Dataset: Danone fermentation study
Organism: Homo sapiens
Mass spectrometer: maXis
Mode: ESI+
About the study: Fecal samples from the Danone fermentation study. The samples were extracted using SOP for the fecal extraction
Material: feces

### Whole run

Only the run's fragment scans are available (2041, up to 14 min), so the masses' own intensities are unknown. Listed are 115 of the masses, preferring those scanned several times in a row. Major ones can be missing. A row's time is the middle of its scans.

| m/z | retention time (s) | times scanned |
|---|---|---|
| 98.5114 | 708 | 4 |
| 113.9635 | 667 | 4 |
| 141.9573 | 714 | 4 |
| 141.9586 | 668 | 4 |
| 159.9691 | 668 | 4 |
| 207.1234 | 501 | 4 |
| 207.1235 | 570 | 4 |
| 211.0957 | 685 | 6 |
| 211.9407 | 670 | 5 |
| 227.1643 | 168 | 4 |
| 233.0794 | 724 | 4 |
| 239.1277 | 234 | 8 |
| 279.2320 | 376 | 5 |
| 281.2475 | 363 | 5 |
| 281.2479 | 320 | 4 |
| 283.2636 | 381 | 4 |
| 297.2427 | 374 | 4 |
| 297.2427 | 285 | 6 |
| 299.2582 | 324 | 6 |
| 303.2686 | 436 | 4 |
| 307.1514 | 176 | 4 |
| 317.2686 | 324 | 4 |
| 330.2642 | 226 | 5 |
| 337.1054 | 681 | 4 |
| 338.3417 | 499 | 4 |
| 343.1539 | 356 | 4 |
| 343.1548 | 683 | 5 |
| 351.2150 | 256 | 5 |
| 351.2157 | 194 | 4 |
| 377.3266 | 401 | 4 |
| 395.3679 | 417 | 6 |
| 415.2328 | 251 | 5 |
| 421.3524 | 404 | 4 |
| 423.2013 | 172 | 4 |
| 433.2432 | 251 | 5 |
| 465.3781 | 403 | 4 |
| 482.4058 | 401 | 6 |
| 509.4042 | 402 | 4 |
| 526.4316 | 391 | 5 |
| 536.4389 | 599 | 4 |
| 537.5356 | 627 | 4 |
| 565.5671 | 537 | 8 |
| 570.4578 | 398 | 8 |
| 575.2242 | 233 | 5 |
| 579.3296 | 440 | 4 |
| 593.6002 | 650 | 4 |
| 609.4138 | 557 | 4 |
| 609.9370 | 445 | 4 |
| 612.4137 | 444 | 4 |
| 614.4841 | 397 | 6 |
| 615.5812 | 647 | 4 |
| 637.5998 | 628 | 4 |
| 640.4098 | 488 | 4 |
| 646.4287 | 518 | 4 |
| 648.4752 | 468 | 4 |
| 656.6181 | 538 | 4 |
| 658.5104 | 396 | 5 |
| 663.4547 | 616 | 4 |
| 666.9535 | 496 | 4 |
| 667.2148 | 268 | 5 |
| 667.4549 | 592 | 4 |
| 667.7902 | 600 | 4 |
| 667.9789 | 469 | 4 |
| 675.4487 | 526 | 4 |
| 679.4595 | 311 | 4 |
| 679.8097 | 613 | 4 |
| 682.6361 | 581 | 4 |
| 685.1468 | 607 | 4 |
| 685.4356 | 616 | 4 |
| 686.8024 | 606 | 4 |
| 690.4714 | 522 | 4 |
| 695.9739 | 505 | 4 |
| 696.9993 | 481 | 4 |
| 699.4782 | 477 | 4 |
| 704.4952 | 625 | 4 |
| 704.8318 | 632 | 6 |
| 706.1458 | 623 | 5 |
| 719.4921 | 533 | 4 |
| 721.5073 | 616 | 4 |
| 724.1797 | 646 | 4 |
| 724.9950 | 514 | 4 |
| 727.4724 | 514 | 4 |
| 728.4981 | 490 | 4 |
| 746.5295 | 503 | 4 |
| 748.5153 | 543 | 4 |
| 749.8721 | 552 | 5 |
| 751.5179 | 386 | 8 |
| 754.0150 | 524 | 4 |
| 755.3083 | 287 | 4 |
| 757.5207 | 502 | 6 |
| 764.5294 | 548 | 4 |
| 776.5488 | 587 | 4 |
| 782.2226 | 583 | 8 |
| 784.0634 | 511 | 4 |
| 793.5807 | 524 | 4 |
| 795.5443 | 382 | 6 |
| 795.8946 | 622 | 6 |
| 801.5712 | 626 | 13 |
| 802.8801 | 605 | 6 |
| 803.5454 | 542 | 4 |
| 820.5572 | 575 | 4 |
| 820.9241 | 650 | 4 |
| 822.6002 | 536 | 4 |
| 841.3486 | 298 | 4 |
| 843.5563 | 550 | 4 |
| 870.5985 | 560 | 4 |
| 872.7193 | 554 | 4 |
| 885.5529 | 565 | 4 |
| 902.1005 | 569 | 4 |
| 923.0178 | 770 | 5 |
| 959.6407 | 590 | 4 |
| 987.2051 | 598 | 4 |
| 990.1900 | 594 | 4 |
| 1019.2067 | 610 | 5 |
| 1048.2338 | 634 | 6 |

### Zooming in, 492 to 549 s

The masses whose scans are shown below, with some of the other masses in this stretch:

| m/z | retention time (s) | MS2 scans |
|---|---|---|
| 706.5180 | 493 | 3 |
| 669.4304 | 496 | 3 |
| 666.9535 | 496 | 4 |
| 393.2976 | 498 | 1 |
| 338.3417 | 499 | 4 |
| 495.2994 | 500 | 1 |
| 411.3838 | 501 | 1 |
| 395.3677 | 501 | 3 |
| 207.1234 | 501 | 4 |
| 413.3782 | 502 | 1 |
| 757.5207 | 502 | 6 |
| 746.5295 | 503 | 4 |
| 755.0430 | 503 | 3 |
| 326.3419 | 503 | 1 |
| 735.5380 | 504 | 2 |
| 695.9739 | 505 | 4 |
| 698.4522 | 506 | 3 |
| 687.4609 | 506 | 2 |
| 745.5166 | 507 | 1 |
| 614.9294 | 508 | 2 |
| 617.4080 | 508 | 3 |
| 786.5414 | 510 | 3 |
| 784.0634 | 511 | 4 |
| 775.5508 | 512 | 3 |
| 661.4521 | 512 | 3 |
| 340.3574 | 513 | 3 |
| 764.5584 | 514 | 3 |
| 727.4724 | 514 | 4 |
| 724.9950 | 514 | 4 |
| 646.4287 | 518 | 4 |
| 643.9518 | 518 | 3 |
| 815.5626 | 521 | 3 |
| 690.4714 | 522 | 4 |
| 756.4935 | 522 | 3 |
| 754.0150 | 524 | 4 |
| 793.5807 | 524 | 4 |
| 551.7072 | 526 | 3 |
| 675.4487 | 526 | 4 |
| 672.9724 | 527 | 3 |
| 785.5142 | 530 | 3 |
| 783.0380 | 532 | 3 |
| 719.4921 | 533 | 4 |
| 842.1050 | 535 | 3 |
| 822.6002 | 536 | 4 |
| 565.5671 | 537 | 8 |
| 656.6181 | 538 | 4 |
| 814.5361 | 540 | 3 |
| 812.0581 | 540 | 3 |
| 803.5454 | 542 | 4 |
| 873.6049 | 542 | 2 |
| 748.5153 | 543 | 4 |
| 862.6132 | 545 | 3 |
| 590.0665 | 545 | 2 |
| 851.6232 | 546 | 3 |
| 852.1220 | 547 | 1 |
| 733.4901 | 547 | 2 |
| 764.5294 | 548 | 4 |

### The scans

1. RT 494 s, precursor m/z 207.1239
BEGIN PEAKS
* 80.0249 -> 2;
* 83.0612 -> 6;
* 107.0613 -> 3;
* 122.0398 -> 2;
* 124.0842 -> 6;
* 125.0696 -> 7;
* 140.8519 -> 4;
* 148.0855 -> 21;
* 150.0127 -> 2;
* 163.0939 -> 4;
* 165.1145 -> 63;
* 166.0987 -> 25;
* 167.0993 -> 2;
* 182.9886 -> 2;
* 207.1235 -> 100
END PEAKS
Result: Ion formula C10H15N4O+; adduct and structure open. This scan alone may not settle the call.

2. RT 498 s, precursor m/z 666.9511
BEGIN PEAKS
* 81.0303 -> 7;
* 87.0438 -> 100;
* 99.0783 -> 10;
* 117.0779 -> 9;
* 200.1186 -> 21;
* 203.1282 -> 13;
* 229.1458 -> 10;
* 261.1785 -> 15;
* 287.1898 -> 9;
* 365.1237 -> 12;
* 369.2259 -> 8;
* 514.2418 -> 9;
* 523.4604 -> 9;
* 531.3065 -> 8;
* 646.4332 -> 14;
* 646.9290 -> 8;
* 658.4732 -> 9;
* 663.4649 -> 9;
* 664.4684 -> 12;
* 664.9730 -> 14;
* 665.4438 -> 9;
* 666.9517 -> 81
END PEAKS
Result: By mass alone: 87.0438 C4H7O2+. No formula scored well. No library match.

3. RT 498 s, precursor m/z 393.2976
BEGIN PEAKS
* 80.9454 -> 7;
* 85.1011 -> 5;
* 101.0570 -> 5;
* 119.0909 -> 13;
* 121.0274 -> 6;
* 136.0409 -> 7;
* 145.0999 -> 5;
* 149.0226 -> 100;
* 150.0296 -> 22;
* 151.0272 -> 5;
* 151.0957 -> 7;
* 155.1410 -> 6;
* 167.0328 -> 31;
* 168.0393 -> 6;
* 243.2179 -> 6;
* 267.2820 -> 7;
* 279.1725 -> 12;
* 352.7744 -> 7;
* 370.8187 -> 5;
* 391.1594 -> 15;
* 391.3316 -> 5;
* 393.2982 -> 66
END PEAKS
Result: Ion formula probably C24H41O4+. This scan alone may not settle the call.
Annotated peaks:
  393.2982 C24H41O4+ (precursor)
  167.0328 C8H7O4+
  151.0957 C6H15O4+
  149.0226 C8H5O3+
  121.0274 C7H5O2+
  85.1011 C6H13+

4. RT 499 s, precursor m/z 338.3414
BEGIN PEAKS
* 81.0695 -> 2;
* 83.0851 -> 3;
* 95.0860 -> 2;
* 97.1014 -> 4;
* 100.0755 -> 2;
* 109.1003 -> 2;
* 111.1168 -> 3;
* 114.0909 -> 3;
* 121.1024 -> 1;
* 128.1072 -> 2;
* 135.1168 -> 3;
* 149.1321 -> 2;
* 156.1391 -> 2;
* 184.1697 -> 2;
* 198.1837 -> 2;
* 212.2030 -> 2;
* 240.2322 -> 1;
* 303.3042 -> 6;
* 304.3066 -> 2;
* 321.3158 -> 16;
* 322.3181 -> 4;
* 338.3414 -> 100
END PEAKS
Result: A weak lead: FA 22:1 amide, C22H43NO, [M+H]+.
Annotated peaks:
  338.3414 C22H44NO+ (precursor)
  321.3158 C22H41O+ (loss of NH3)
  303.3042 C22H39+ (loss of H2O + NH3)
  240.2322 C15H30NO+ (loss of C7H14)
  184.1697 C11H22NO+ (loss of C11H22)
  156.1391 C9H18NO+ (loss of C13H26)
  149.1321 C11H17+
  135.1168 C10H15+
  128.1072 C7H14NO+
  114.0909 C6H12NO+
  111.1168 C8H15+
  109.1003 C8H13+
  100.0755 C5H10NO+
  97.1014 C7H13+
  95.0860 C7H11+
  83.0851 C6H11+
  81.0695 C6H9+

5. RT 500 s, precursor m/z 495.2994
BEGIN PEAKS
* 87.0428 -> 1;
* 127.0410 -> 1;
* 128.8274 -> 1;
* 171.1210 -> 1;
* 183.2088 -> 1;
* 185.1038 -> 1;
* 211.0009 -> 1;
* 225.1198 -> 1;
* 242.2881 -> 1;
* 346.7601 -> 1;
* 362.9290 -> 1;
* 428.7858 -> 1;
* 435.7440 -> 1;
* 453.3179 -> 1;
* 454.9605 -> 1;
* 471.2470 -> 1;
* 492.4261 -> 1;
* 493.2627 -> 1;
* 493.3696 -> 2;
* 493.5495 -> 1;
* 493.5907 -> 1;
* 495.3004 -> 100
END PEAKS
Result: Ion formula C29H45NaO3P+; adduct and structure open. This ion alone may not settle the call.

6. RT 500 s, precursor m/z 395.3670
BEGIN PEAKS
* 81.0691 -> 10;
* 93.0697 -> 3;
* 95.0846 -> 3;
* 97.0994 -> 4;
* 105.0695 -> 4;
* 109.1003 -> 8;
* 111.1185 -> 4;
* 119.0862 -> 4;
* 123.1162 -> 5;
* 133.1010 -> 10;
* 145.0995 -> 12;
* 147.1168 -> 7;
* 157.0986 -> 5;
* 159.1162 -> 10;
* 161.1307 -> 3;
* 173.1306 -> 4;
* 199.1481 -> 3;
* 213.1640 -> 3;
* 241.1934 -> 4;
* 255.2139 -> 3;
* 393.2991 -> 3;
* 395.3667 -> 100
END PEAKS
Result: Ion formula probably C29H47+.
Structure candidates, most likely first:
  19% Ikshusterol, CCC(CCC(C)C1CCC2C3C(O)C=C4CC(O)CCC4(C)C3CCC12C)C(C)C as [M+H-2H2O]+
  4% Stigmast-4-ene-3,6-diol, CCC(CCC(C)C1CCC2C3CC(O)C4=CC(O)CCC4(C)C3CCC12C)C(C)C as [M+H-2H2O]+
  4% CCC(CCC(C)C1CCC2C3C=CC4=CC=CCC4(C)C3CCC12C)C(C)C as [M+H]+
  73% other
Annotated peaks:
  395.3667 C29H47+ (precursor)
  241.1934 C18H25+ (loss of C11H22)
  213.1640 C16H21+ (loss of C13H26)
  199.1481 C15H19+ (loss of C14H28)
  159.1162 C12H15+
  147.1168 C11H15+
  133.1010 C10H13+
  123.1162 C9H15+
  119.0862 C9H11+
  109.1003 C8H13+
  105.0695 C8H9+
  95.0846 C7H11+
  93.0697 C7H9+
  81.0691 C6H9+

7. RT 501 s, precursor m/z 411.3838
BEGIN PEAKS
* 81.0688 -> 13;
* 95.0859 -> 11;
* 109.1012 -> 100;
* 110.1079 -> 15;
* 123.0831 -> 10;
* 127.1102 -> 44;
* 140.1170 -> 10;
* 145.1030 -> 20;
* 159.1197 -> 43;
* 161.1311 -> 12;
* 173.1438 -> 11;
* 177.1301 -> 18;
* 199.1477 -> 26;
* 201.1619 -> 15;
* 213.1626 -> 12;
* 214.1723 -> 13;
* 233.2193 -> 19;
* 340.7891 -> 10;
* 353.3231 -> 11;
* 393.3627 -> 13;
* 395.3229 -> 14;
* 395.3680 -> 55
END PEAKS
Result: Ion formula probably C26H51O3+.

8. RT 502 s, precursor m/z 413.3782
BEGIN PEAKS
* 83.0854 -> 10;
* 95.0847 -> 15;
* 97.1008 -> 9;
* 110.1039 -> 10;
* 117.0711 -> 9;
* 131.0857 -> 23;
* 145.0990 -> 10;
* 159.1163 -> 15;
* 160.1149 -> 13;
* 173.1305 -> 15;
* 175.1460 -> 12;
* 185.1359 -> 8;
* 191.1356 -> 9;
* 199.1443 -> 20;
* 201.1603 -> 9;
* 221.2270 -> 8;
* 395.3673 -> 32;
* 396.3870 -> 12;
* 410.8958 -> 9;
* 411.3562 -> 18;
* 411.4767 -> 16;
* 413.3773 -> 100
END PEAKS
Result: Ion formula C29H49O+; adduct and structure open.

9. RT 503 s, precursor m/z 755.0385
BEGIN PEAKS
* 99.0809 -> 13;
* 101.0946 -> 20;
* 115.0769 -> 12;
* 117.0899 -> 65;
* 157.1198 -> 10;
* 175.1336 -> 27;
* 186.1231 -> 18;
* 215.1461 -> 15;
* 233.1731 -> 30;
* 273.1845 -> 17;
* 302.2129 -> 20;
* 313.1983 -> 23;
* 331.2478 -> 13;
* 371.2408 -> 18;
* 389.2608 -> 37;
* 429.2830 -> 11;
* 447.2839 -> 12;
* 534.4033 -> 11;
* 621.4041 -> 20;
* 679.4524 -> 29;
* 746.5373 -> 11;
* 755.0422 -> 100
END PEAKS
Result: By mass alone: 99.0809 C6H11O+. No formula scored well. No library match.

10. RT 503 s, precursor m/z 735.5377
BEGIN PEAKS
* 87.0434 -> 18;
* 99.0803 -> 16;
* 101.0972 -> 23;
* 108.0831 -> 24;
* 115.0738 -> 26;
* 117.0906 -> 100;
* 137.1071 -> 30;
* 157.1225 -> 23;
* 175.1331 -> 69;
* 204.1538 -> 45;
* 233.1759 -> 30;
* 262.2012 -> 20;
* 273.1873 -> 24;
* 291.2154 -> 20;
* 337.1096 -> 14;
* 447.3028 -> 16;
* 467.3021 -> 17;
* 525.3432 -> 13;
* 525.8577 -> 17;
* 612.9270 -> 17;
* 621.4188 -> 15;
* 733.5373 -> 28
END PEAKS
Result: By mass alone: 157.1225 C9H17O2+, 137.1071 C8H13N2+, 87.0434 C4H7O2+. No formula scored well. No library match.

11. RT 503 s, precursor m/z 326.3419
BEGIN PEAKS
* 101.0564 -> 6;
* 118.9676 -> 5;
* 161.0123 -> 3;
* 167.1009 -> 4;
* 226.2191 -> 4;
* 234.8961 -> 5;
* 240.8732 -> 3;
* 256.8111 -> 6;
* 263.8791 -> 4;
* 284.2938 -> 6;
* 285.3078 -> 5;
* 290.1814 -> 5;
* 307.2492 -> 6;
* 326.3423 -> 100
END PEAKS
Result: Ion formula probably C21H44NO+.

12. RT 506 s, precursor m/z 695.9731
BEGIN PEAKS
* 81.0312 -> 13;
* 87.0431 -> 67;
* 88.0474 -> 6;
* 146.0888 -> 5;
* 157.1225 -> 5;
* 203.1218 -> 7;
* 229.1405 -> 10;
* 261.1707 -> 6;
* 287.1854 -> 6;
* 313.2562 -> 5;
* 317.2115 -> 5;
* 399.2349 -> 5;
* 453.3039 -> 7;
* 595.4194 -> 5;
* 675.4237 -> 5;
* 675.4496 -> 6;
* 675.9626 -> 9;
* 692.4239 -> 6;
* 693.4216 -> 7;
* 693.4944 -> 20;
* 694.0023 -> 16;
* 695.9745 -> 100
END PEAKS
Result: By mass alone: 157.1225 C9H17O2+, 87.0431 C4H7O2+. No formula scored well. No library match.

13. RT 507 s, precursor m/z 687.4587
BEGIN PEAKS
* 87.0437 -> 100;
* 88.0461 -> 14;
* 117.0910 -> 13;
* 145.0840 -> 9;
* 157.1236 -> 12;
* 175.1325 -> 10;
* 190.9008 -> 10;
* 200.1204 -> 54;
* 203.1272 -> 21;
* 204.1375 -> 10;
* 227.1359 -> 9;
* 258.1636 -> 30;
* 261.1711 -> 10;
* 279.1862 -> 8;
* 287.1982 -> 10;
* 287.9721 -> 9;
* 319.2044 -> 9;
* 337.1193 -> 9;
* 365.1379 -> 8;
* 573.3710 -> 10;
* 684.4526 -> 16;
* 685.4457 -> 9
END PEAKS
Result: By mass alone: 117.0910 C6H13O2+, 87.0437 C4H7O2+. No formula scored well. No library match.

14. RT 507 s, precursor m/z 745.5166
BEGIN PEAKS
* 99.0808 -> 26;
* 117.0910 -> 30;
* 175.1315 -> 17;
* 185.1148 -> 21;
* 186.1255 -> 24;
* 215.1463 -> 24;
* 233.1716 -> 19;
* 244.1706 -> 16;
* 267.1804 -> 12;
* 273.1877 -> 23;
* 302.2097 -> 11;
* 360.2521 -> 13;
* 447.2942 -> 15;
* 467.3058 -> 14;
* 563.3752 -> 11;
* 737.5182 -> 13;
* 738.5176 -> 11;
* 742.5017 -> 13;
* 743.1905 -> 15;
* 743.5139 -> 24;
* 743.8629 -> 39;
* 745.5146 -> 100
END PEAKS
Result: By mass alone: 117.0910 C6H13O2+, 99.0808 C6H11O+. No formula scored well. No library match.

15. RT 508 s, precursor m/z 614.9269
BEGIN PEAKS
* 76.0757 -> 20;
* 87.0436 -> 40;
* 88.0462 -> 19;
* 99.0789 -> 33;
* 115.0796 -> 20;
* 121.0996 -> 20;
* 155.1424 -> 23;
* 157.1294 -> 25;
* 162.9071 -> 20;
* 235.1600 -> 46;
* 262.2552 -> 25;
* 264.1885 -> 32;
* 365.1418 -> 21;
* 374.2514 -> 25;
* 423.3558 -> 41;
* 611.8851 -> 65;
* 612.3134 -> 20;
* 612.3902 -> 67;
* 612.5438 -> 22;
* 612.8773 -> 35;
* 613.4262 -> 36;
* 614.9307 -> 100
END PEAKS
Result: By mass alone: 87.0436 C4H7O2+, 76.0757 C3H10NO+. No formula scored well. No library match.

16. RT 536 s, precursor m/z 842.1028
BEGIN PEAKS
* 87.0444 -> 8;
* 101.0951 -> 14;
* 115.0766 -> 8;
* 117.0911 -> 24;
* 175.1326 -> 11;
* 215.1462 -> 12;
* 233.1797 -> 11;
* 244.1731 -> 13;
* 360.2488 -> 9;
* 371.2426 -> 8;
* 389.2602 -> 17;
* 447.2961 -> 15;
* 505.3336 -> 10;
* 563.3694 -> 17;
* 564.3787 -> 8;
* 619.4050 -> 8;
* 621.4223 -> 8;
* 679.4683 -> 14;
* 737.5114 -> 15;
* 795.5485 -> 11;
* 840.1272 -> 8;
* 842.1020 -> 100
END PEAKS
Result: By mass alone: 117.0911 C6H13O2+, 87.0444 C4H7O2+. No formula scored well. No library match.

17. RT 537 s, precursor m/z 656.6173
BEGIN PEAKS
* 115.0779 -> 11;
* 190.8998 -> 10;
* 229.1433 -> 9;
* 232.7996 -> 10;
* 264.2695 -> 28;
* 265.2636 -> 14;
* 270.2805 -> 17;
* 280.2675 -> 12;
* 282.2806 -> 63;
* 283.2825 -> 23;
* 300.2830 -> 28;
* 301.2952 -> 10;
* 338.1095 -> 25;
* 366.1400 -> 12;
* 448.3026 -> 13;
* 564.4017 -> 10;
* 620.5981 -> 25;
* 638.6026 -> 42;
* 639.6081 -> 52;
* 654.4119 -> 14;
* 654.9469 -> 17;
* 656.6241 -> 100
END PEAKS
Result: Neutral losses: 2 H2O to 620.5981. No formula scored well. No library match.

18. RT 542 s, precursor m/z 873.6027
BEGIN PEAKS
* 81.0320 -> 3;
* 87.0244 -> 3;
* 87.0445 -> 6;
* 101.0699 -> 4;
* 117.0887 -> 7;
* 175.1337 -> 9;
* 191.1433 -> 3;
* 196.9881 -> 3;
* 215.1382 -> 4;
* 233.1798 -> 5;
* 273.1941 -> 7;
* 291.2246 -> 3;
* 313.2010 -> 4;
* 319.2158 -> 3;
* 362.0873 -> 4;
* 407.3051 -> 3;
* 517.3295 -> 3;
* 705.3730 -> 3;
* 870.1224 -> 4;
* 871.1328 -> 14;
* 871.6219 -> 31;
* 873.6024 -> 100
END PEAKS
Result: By mass alone: 101.0699 C4H9N2O+, 87.0445 C4H7O2+. No formula scored well. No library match.

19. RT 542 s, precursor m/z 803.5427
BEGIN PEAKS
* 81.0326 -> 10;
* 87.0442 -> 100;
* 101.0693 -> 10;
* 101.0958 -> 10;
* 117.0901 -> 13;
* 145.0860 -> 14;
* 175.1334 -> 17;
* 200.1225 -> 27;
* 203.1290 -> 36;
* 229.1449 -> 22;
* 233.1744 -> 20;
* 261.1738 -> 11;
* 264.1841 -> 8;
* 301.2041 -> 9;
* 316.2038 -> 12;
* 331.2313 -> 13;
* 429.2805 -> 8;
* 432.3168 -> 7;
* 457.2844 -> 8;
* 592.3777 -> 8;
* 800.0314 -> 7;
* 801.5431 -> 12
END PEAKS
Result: Ion formula probably C48H76NaO8+. This scan alone may not settle the call.
Annotated peaks:
  316.2038 C20H28O3+•
  233.1744 C12H25O4+
  175.1334 C9H19O3+
  145.0860 C7H13O3+
  117.0901 C6H13O2+
  101.0958 C6H13O+
  87.0442 C4H7O2+
  81.0326 C5H5O+

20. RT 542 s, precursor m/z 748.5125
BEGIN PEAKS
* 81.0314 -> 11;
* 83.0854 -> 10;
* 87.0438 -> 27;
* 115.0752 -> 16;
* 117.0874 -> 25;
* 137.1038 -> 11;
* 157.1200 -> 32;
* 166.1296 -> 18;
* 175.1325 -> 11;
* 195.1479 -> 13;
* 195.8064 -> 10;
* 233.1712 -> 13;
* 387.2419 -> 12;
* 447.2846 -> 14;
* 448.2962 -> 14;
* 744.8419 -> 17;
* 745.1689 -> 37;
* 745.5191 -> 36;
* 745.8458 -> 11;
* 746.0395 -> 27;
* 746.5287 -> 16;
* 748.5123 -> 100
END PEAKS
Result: By mass alone: 87.0438 C4H7O2+, 83.0854 C6H11+. No formula scored well. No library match.

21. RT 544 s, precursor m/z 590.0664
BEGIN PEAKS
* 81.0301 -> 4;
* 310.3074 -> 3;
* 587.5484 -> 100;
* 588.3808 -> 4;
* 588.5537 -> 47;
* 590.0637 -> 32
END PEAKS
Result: Reads as inorganic or metal-containing ion. This scan alone may not settle the call.

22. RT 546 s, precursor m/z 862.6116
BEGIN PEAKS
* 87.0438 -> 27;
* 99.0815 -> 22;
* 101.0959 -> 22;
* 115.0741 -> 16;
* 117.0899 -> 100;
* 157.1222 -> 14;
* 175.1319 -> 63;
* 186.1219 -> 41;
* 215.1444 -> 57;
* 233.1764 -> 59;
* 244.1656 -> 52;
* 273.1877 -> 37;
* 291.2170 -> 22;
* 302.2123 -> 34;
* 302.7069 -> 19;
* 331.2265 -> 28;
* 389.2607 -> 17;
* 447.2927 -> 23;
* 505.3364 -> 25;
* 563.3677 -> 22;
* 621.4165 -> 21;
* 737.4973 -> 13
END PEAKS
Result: By mass alone: 157.1222 C9H17O2+, 87.0438 C4H7O2+. No formula scored well. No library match.

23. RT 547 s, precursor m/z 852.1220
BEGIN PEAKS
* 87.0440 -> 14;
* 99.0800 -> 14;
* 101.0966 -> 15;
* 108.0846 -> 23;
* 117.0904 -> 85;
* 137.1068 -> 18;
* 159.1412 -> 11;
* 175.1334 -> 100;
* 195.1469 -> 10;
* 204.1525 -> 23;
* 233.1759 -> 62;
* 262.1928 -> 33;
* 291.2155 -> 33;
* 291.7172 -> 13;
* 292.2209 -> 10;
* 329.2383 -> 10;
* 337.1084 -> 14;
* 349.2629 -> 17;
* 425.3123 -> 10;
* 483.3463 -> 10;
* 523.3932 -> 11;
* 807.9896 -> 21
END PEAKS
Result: By mass alone: 137.1068 C8H13N2+, 101.0966 C6H13O+, 87.0440 C4H7O2+. No formula scored well. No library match.

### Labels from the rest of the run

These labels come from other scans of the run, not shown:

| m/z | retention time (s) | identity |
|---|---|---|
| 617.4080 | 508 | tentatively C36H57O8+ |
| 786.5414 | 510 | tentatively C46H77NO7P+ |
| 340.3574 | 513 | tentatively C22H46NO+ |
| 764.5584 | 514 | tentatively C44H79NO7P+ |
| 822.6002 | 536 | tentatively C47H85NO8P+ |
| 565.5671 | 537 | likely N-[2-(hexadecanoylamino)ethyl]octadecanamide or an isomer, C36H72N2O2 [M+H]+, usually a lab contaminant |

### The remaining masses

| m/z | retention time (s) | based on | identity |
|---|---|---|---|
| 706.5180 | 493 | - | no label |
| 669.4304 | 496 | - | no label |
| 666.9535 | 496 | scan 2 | no label |
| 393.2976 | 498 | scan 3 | tentatively C24H41O4+ |
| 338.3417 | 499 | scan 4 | tentatively FA 22:1 amide, C22H43NO [M+H]+, usually a lab contaminant |
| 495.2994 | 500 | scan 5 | probably C29H45NaO3P+ |
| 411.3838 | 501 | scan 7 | tentatively C26H51O3+ |
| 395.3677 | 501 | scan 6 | tentatively C29H47+ |
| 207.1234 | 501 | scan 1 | probably C10H15N4O+ |
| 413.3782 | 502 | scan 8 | probably C29H49O+ |
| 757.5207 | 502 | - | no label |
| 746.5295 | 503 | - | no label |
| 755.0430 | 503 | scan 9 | no label |
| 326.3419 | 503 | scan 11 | tentatively C21H44NO+ |
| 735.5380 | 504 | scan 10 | no label |
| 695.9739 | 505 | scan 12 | no label |
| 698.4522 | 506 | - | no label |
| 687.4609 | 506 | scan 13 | no label |
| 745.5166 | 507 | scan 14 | no label |
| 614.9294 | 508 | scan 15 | no label |
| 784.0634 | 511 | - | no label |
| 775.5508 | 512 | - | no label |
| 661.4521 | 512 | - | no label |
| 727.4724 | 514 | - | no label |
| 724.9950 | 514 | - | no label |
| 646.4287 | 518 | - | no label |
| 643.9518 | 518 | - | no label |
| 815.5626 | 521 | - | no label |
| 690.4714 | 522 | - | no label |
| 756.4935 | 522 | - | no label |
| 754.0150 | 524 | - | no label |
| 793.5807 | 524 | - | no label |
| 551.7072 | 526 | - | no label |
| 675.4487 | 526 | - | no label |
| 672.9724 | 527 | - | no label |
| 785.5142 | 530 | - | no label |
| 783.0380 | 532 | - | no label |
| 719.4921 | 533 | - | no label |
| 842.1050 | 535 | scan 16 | no label |
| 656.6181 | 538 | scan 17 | no label |
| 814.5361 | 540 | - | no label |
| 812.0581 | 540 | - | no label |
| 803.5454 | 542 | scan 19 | tentatively C48H76NaO8+ |
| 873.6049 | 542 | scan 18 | no label |
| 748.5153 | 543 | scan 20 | no label |
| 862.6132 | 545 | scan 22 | no label |
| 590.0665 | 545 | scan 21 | probably an inorganic or metal-containing ion |
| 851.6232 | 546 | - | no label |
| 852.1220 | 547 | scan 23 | no label |
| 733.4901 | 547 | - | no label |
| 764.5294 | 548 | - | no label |